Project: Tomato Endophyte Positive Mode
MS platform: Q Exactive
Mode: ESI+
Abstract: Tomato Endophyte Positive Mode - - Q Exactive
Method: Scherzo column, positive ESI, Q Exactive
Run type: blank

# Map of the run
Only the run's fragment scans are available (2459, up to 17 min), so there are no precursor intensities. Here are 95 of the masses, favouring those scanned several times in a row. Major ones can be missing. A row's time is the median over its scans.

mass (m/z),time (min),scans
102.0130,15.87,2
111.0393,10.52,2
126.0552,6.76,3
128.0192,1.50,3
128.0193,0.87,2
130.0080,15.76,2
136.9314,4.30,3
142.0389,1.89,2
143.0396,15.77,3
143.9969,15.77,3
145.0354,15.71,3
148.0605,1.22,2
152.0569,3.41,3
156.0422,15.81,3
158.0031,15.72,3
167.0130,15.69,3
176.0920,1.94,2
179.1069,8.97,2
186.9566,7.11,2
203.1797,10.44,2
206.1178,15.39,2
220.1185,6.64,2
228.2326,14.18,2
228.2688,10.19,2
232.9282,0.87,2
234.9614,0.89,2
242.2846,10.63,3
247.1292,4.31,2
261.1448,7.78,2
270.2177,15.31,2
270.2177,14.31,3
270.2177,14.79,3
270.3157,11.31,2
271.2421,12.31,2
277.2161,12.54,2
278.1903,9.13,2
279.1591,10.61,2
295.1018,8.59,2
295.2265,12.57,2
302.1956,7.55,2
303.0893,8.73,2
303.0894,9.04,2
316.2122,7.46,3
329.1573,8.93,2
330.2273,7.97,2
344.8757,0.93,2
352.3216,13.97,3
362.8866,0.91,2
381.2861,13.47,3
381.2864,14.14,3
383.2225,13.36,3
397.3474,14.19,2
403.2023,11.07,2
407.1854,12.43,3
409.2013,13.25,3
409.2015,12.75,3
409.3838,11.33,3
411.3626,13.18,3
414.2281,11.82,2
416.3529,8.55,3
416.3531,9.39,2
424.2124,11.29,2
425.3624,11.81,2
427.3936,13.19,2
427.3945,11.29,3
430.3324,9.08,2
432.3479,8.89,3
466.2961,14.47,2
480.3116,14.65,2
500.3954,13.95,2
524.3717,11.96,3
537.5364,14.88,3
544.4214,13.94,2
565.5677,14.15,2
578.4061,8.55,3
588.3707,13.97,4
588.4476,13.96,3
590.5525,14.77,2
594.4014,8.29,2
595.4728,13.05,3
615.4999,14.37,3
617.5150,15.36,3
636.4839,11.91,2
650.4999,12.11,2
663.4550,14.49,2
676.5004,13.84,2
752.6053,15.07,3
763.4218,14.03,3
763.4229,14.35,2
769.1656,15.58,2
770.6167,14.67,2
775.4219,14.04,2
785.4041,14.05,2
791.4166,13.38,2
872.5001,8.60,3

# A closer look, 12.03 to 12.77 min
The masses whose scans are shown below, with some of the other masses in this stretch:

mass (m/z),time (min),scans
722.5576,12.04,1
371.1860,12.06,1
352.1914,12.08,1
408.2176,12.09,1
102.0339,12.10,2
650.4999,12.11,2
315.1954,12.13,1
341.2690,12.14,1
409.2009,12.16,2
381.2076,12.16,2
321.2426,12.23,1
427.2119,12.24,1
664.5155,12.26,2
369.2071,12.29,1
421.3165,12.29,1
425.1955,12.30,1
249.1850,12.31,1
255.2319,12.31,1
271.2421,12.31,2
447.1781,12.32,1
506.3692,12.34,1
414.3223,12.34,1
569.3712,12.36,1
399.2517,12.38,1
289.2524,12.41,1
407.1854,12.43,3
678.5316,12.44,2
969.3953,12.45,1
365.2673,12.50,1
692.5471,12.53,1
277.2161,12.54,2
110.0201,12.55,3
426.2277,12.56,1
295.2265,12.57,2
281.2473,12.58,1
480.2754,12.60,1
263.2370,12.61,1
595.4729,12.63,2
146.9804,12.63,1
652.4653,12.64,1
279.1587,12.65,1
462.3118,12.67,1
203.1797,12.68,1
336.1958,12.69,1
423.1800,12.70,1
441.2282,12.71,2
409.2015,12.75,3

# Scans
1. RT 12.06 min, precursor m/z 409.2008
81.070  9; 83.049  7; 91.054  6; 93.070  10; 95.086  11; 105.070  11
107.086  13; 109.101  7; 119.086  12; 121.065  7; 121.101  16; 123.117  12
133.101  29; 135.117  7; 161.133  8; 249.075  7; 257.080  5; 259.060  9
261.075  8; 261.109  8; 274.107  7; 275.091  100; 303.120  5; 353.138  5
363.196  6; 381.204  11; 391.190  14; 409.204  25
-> The ion is C25H29O5+.
Peak formulas, by exact mass: 81.070 = C6H9+; 83.049 = C5H7O+; 91.054 = C7H7+; 93.070 = C7H9+; 95.086 = C7H11+; 105.070 = C8H9+; 107.086 = C8H11+; 109.101 = C8H13+; 119.086 = C9H11+; 121.065 = C8H9O+; 121.101 = C9H13+; 123.117 = C9H15+; 133.101 = C10H13+; 135.117 = C10H15+; 161.133 = C12H17+; 259.060 = C14H11O5+; 275.091 = C15H15O5+; 353.138 = C21H21O5+; 363.196 = C24H27O3+; 391.190 = C25H27O4+; 409.204 = C25H29O5+ (precursor)

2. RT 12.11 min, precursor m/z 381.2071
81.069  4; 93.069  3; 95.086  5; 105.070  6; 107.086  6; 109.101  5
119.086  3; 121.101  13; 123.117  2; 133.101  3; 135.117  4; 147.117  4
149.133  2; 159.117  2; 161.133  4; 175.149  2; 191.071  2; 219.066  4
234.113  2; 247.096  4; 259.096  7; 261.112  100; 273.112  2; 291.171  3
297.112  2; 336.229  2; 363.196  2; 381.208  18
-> The ion is best explained as C24H29O4+.
Peak formulas, by exact mass: 95.086 = C7H11+; 105.070 = C8H9+; 107.086 = C8H11+; 109.101 = C8H13+; 121.101 = C9H13+; 147.117 = C11H15+; 259.096 = C15H15O4+; 261.112 = C15H17O4+; 381.208 = C24H29O4+ (precursor)

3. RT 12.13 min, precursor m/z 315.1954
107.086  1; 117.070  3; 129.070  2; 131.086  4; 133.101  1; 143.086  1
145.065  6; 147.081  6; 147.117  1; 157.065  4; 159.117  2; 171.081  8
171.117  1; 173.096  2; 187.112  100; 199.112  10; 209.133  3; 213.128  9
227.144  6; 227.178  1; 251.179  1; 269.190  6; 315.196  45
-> [M+H]+, C20H26O3, CC(C)c1ccc2c(c1)C(=O)CC1C(C)(C(=O)O)CCCC21C, 1,4a-dimethyl-9-oxo-7-propan-2-yl-3,4,10,10a-tetrahydro-2H-phenanthrene-1-carboxylic acid [level 2] Stereochemistry is not determined. (Lipids and lipid-like molecules > Prenol lipids).
Peak formulas, by exact mass: 107.086 = C8H11+; 117.070 = C9H9+; 129.070 = C10H9+; 131.086 = C10H11+; 133.101 = C10H13+; 143.086 = C11H11+; 145.065 = C10H9O+; 147.081 = C10H11O+; 147.117 = C11H15+; 157.065 = C11H9O+; 159.117 = C12H15+; 171.081 = C12H11O+; 171.117 = C13H15+; 173.096 = C12H13O+; 187.112 = C13H15O+; 199.112 = C14H15O+; 209.133 = C16H17+; 213.128 = C15H17O+; 227.144 = C16H19O+; 251.179 = C19H23+; 269.190 = C19H25O+; 315.196 = C20H27O3+ (precursor)

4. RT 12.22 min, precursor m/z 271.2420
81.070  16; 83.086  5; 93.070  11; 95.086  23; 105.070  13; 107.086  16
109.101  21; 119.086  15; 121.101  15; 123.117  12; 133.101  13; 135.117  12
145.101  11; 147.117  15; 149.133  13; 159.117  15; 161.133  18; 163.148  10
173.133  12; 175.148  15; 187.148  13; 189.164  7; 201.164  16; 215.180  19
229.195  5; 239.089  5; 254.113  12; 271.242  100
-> The ion is C20H31+.
Peak formulas, by exact mass: 81.070 = C6H9+; 83.086 = C6H11+; 93.070 = C7H9+; 95.086 = C7H11+; 105.070 = C8H9+; 107.086 = C8H11+; 109.101 = C8H13+; 119.086 = C9H11+; 121.101 = C9H13+; 123.117 = C9H15+; 133.101 = C10H13+; 135.117 = C10H15+; 145.101 = C11H13+; 147.117 = C11H15+; 149.133 = C11H17+; 159.117 = C12H15+; 161.133 = C12H17+; 163.148 = C12H19+; 173.133 = C13H17+; 175.148 = C13H19+; 187.148 = C14H19+; 189.164 = C14H21+; 201.164 = C15H21+; 215.180 = C16H23+; 229.195 = C17H25+; 271.242 = C20H31+ (precursor)

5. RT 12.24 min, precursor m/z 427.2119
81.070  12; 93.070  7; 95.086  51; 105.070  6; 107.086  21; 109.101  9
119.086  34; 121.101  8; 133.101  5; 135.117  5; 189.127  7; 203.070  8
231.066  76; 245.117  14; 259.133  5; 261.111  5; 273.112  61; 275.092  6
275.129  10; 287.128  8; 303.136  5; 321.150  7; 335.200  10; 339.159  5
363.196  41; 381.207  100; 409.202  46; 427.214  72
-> The ion is C25H31O6+.
Peak formulas, by exact mass: 81.070 = C6H9+; 93.070 = C7H9+; 95.086 = C7H11+; 105.070 = C8H9+; 107.086 = C8H11+; 109.101 = C8H13+; 119.086 = C9H11+; 121.101 = C9H13+; 133.101 = C10H13+; 135.117 = C10H15+; 189.127 = C13H17O+; 203.070 = C12H11O3+; 231.066 = C13H11O4+; 245.117 = C15H17O3+; 259.133 = C16H19O3+; 273.112 = C16H17O4+; 275.092 = C15H15O5+; 275.129 = C16H19O4+; 287.128 = C17H19O4+; 321.150 = C21H21O3+; 335.200 = C23H27O2+; 339.159 = C21H23O4+; 363.196 = C24H27O3+; 381.207 = C24H29O4+; 409.202 = C25H29O5+; 427.214 = C25H31O6+ (precursor)

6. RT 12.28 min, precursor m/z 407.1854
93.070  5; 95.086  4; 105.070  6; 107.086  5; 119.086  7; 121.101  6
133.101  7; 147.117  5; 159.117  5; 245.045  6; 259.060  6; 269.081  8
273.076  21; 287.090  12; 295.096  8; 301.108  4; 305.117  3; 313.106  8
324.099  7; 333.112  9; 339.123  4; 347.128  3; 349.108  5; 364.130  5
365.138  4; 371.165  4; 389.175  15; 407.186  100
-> The ion is C25H27O5+.
Peak formulas, by exact mass: 93.070 = C7H9+; 95.086 = C7H11+; 105.070 = C8H9+; 107.086 = C8H11+; 119.086 = C9H11+; 121.101 = C9H13+; 133.101 = C10H13+; 147.117 = C11H15+; 159.117 = C12H15+; 245.045 = C13H9O5+; 259.060 = C14H11O5+; 269.081 = C16H13O4+; 273.076 = C15H13O5+; 295.096 = C18H15O4+; 301.108 = C17H17O5+; 305.117 = C20H17O3+; 313.106 = C18H17O5+; 324.099 = C19H16O5+•; 333.112 = C21H17O4+; 339.123 = C20H19O5+; 347.128 = C22H19O4+; 349.108 = C21H17O5+; 364.130 = C22H20O5+•; 365.138 = C22H21O5+; 371.165 = C25H23O3+; 389.175 = C25H25O4+; 407.186 = C25H27O5+ (precursor)

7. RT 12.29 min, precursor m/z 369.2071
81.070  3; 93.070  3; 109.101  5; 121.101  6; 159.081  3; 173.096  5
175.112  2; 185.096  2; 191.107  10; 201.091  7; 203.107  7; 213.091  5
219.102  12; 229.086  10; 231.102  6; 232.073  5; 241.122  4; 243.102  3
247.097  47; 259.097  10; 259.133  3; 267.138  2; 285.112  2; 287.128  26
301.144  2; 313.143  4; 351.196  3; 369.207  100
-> Best ion formula, uncertain: C23H29O4+.
Peak formulas, by exact mass: 81.070 = C6H9+; 93.070 = C7H9+; 109.101 = C8H13+; 121.101 = C9H13+; 159.081 = C11H11O+; 173.096 = C12H13O+; 175.112 = C12H15O+; 185.096 = C13H13O+; 191.107 = C12H15O2+; 201.091 = C13H13O2+; 203.107 = C13H15O2+; 213.091 = C14H13O2+; 219.102 = C13H15O3+; 229.086 = C14H13O3+; 231.102 = C14H15O3+; 232.073 = C13H12O4+•; 241.122 = C16H17O2+; 243.102 = C15H15O3+; 247.097 = C14H15O4+; 259.097 = C15H15O4+; 259.133 = C16H19O3+; 267.138 = C18H19O2+; 285.112 = C17H17O4+; 287.128 = C17H19O4+; 301.144 = C18H21O4+; 313.143 = C19H21O4+; 351.196 = C23H27O3+; 369.207 = C23H29O4+ (precursor)

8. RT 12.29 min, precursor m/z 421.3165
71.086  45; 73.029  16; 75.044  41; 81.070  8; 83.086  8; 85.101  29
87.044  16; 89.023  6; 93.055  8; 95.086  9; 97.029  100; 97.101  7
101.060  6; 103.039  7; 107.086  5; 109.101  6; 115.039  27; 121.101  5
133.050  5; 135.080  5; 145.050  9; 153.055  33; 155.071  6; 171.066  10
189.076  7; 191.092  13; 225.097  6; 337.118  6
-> C22H45O7+; most likely C22H44O7 as [M+H]+. No structure assigned.
Candidates for C22H44O7 [M+H]+, with the chance of each: CCCCCCCCCCCCCCOCC(O)COC1C(O)C(O)C(O)C1O (in silico), p=0.14; none of these, p=0.86
Peak formulas, by exact mass: 71.086 = C5H11+; 73.029 = C3H5O2+; 75.044 = C3H7O2+; 81.070 = C6H9+; 83.086 = C6H11+; 85.101 = C6H13+; 87.044 = C4H7O2+; 89.023 = C3H5O3+; 93.055 = C3H9O3+; 95.086 = C7H11+; 97.029 = C5H5O2+; 97.101 = C7H13+; 101.060 = C5H9O2+; 103.039 = C4H7O3+; 107.086 = C8H11+; 109.101 = C8H13+; 115.039 = C5H7O3+; 121.101 = C9H13+; 133.050 = C5H9O4+; 135.080 = C9H11O+; 145.050 = C6H9O4+; 153.055 = C8H9O3+; 155.071 = C8H11O3+; 171.066 = C8H11O4+; 189.076 = C8H13O5+; 191.092 = C8H15O5+; 225.097 = C8H17O7+

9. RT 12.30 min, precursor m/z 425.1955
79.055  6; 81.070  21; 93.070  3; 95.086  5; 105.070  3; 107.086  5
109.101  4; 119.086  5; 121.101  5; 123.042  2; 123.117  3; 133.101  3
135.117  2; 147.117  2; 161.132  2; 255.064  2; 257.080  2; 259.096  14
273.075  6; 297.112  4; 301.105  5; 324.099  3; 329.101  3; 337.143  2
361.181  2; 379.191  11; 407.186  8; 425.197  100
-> The ion is C25H29O6+.
Peak formulas, by exact mass: 79.055 = C6H7+; 81.070 = C6H9+; 93.070 = C7H9+; 95.086 = C7H11+; 105.070 = C8H9+; 107.086 = C8H11+; 109.101 = C8H13+; 119.086 = C9H11+; 121.101 = C9H13+; 123.117 = C9H15+; 133.101 = C10H13+; 135.117 = C10H15+; 147.117 = C11H15+; 161.132 = C12H17+; 257.080 = C15H13O4+; 259.096 = C15H15O4+; 273.075 = C15H13O5+; 297.112 = C18H17O4+; 324.099 = C19H16O5+•; 329.101 = C18H17O6+; 337.143 = C21H21O4+; 361.181 = C24H25O3+; 379.191 = C24H27O4+; 407.186 = C25H27O5+; 425.197 = C25H29O6+ (precursor)

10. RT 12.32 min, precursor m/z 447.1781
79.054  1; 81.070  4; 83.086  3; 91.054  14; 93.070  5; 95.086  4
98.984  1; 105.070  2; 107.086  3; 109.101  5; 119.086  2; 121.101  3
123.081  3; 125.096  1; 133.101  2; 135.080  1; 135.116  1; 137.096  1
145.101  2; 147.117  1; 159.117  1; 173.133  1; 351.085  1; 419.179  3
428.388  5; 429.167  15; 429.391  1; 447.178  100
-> Best ion formula, uncertain: C25H28NaO6+.
Peak formulas, by exact mass: 79.054 = C6H7+; 81.070 = C6H9+; 83.086 = C6H11+; 91.054 = C7H7+; 93.070 = C7H9+; 95.086 = C7H11+; 105.070 = C8H9+; 107.086 = C8H11+; 109.101 = C8H13+; 119.086 = C9H11+; 121.101 = C9H13+; 123.081 = C8H11O+; 125.096 = C8H13O+; 133.101 = C10H13+; 135.080 = C9H11O+; 137.096 = C9H13O+; 145.101 = C11H13+; 147.117 = C11H15+; 159.117 = C12H15+; 173.133 = C13H17+; 351.085 = C18H16NaO6+; 429.167 = C25H26NaO5+; 447.178 = C25H28NaO6+ (precursor)

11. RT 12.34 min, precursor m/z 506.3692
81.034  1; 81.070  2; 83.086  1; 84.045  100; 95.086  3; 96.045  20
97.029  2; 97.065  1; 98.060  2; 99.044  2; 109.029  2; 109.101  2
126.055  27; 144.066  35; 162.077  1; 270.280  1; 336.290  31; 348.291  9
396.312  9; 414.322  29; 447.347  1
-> C26H52NO8+; most likely C26H51NO8 as [M+H]+. No structure assigned. Likely class: Organooxygen compounds.
Peak formulas, by exact mass: 84.045 = C4H6NO+; 96.045 = C5H6NO+; 126.055 = C6H8NO2+; 144.066 = C6H10NO3+; 396.312 = C23H42NO4+; 414.322 = C23H44NO5+

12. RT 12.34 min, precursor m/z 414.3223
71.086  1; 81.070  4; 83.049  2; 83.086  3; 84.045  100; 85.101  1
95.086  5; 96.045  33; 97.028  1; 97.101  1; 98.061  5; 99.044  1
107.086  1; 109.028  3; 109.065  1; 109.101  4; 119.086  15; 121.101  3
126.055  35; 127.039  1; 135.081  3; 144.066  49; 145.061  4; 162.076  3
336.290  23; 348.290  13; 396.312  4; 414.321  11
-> The ion is C23H44NO5+. Likely class: Organooxygen compounds.
Peak formulas, by exact mass: 81.070 = C6H9+; 84.045 = C4H6NO+; 95.086 = C7H11+; 96.045 = C5H6NO+; 98.061 = C5H8NO+; 119.086 = C9H11+; 126.055 = C6H8NO2+; 144.066 = C6H10NO3+; 336.290 = C21H38NO2+; 348.290 = C22H38NO2+; 396.312 = C23H42NO4+; 414.321 = C23H44NO5+ (precursor)

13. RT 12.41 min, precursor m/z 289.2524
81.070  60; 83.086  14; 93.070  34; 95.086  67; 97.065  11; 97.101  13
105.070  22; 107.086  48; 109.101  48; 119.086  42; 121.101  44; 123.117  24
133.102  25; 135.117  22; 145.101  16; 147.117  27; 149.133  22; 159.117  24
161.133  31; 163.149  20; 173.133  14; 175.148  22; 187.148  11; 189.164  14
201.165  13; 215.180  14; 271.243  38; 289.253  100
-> The ion is C20H33O+.
Peak formulas, by exact mass: 81.070 = C6H9+; 83.086 = C6H11+; 93.070 = C7H9+; 95.086 = C7H11+; 97.065 = C6H9O+; 97.101 = C7H13+; 105.070 = C8H9+; 107.086 = C8H11+; 109.101 = C8H13+; 119.086 = C9H11+; 121.101 = C9H13+; 123.117 = C9H15+; 133.102 = C10H13+; 135.117 = C10H15+; 145.101 = C11H13+; 147.117 = C11H15+; 149.133 = C11H17+; 159.117 = C12H15+; 161.133 = C12H17+; 163.149 = C12H19+; 173.133 = C13H17+; 175.148 = C13H19+; 187.148 = C14H19+; 189.164 = C14H21+; 201.165 = C15H21+; 215.180 = C16H23+; 271.243 = C20H31+; 289.253 = C20H33O+ (precursor)

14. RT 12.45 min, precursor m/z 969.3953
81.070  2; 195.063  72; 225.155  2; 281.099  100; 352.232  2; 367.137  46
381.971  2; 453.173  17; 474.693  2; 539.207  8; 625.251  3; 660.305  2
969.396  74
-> C44H66NaO22+; most likely C44H66O22 as [M+Na]+. No structure assigned.
Candidates for C44H66O22 [M+Na]+, with the chance of each: CC1CC(=O)OC(C)CC(=O)OC(C)CC(=O)OC(C)CC(=O)OC(C)CC(=O)OC(C)CC(=O)OC(C)CC(=O)OC(C)CC(=O)OC(C)CC(=O)OC(C)CC(=O)OC(C)CC(=O)O1 (in silico), p=0.20; none of these, p=0.80
Peak formulas, by exact mass: 195.063 = C8H12NaO4+; 281.099 = C12H18NaO6+; 367.137 = C16H24NaO8+; 453.173 = C20H30NaO10+; 969.396 = C44H66NaO22+ (precursor)

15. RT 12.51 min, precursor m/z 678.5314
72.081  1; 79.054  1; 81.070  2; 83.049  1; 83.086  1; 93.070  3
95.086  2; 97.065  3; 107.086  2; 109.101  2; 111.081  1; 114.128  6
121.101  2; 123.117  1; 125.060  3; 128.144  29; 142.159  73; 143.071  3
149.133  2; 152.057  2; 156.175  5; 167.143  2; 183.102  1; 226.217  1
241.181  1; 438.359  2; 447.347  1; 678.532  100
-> Best ion formula, uncertain: C40H72NO7+. This ion alone may not settle the call.
Peak formulas, by exact mass: 114.128 = C7H16N+; 125.060 = C7H9O2+; 128.144 = C8H18N+; 142.159 = C9H20N+; 143.071 = C7H11O3+; 156.175 = C10H22N+; 678.532 = C40H72NO7+ (precursor)

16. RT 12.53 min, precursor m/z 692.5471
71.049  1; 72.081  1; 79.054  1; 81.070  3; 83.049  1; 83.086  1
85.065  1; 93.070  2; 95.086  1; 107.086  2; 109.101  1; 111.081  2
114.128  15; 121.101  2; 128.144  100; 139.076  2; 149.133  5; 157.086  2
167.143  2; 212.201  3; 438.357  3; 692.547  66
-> Formula candidates: C41H74NO7+ 0.86. Top candidate: [M+H]+ of C41H73NO7. If C41H74NO7+: fragments: 149.133 C11H17+, 128.144 C8H18N+, 114.128 C7H16N+. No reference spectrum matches.

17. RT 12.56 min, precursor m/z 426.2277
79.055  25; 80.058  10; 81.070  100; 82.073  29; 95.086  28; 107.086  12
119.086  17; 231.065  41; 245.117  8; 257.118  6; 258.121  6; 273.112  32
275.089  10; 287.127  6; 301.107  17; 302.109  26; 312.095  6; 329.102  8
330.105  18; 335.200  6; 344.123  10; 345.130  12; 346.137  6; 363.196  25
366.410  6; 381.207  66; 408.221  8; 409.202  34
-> Best ion formula, uncertain: C25H32NO5+.
Peak formulas, by exact mass: 79.055 = C6H7+; 81.070 = C6H9+; 95.086 = C7H11+; 107.086 = C8H11+; 119.086 = C9H11+; 231.065 = C13H11O4+; 245.117 = C15H17O3+; 257.118 = C16H17O3+; 273.112 = C16H17O4+; 287.127 = C17H19O4+; 301.107 = C17H17O5+; 335.200 = C23H27O2+; 363.196 = C24H27O3+; 381.207 = C24H29O4+; 409.202 = C25H29O5+

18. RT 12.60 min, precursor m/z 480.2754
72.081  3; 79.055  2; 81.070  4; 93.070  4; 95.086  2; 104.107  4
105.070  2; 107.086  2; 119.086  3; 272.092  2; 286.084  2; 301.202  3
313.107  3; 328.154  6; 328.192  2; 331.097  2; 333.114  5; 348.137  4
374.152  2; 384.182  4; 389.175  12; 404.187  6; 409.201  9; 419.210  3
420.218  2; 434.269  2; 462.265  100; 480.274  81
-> Best ion formula, uncertain: C29H38NO5+.
Peak formulas, by exact mass: 81.070 = C6H9+; 93.070 = C7H9+; 328.154 = C19H22NO4+; 384.182 = C22H26NO5+; 409.201 = C25H29O5+; 462.265 = C29H36NO4+; 480.274 = C29H38NO5+ (precursor)

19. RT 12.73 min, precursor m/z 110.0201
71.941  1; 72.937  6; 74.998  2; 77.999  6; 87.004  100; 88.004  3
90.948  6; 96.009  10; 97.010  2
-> Reads as inorganic or metal-containing ion.

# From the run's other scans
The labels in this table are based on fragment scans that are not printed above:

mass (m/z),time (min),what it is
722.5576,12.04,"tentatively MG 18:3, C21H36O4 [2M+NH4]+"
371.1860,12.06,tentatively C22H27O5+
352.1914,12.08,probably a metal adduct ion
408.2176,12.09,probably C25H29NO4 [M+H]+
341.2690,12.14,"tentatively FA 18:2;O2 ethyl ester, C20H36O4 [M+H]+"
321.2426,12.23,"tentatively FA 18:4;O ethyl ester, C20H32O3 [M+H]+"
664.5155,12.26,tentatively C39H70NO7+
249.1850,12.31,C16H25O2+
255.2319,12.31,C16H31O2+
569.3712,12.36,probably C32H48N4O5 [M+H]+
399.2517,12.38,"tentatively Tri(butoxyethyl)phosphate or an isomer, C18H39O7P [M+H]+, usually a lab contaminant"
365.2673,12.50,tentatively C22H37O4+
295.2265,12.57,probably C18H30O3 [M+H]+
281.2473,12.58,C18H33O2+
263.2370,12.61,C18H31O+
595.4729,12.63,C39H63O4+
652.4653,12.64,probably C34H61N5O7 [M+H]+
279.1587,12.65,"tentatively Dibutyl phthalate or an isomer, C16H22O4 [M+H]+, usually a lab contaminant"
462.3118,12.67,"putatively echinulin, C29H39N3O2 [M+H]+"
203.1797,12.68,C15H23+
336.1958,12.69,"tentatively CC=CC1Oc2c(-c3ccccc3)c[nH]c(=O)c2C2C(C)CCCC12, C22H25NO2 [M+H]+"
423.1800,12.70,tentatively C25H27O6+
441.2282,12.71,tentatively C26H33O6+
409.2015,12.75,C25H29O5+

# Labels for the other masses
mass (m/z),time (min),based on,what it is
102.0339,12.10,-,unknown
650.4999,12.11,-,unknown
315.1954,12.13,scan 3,"putatively 1,4a-dimethyl-9-oxo-7-propan-2-yl-3,4,10,10a-tetrahydro-2H-phenanthrene-1-carboxylic acid, C20H26O3 [M+H]+"
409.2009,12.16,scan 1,C25H29O5+
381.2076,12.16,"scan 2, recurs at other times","C24H29O4+ (perhaps background, or a peak's tail)"
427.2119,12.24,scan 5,C25H31O6+
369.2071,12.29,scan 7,tentatively C23H29O4+
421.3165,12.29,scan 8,probably C22H44O7 [M+H]+
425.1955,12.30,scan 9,C25H29O6+
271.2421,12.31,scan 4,C20H31+
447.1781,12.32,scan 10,tentatively C25H28NaO6+
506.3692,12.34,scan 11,probably C26H51NO8 [M+H]+
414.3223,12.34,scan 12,C23H44NO5+
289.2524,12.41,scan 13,C20H33O+
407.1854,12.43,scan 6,C25H27O5+
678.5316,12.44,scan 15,tentatively C40H72NO7+
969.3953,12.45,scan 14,probably C44H66O22 [M+Na]+
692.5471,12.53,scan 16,unknown
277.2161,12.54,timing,probably [M+H-H2O]+ of the molecule that gives 295.2265 (C18H30O3)
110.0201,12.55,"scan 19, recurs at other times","probably an inorganic or metal-containing ion (perhaps background, or a peak's tail)"
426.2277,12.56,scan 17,tentatively C25H32NO5+
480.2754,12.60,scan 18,tentatively C29H38NO5+
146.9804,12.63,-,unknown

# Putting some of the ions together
- At 12.57 min, 2 masses probably come from one molecule, C18H30O3: 295.2265 [M+H]+ and 277.2161 [M+H-H2O]+.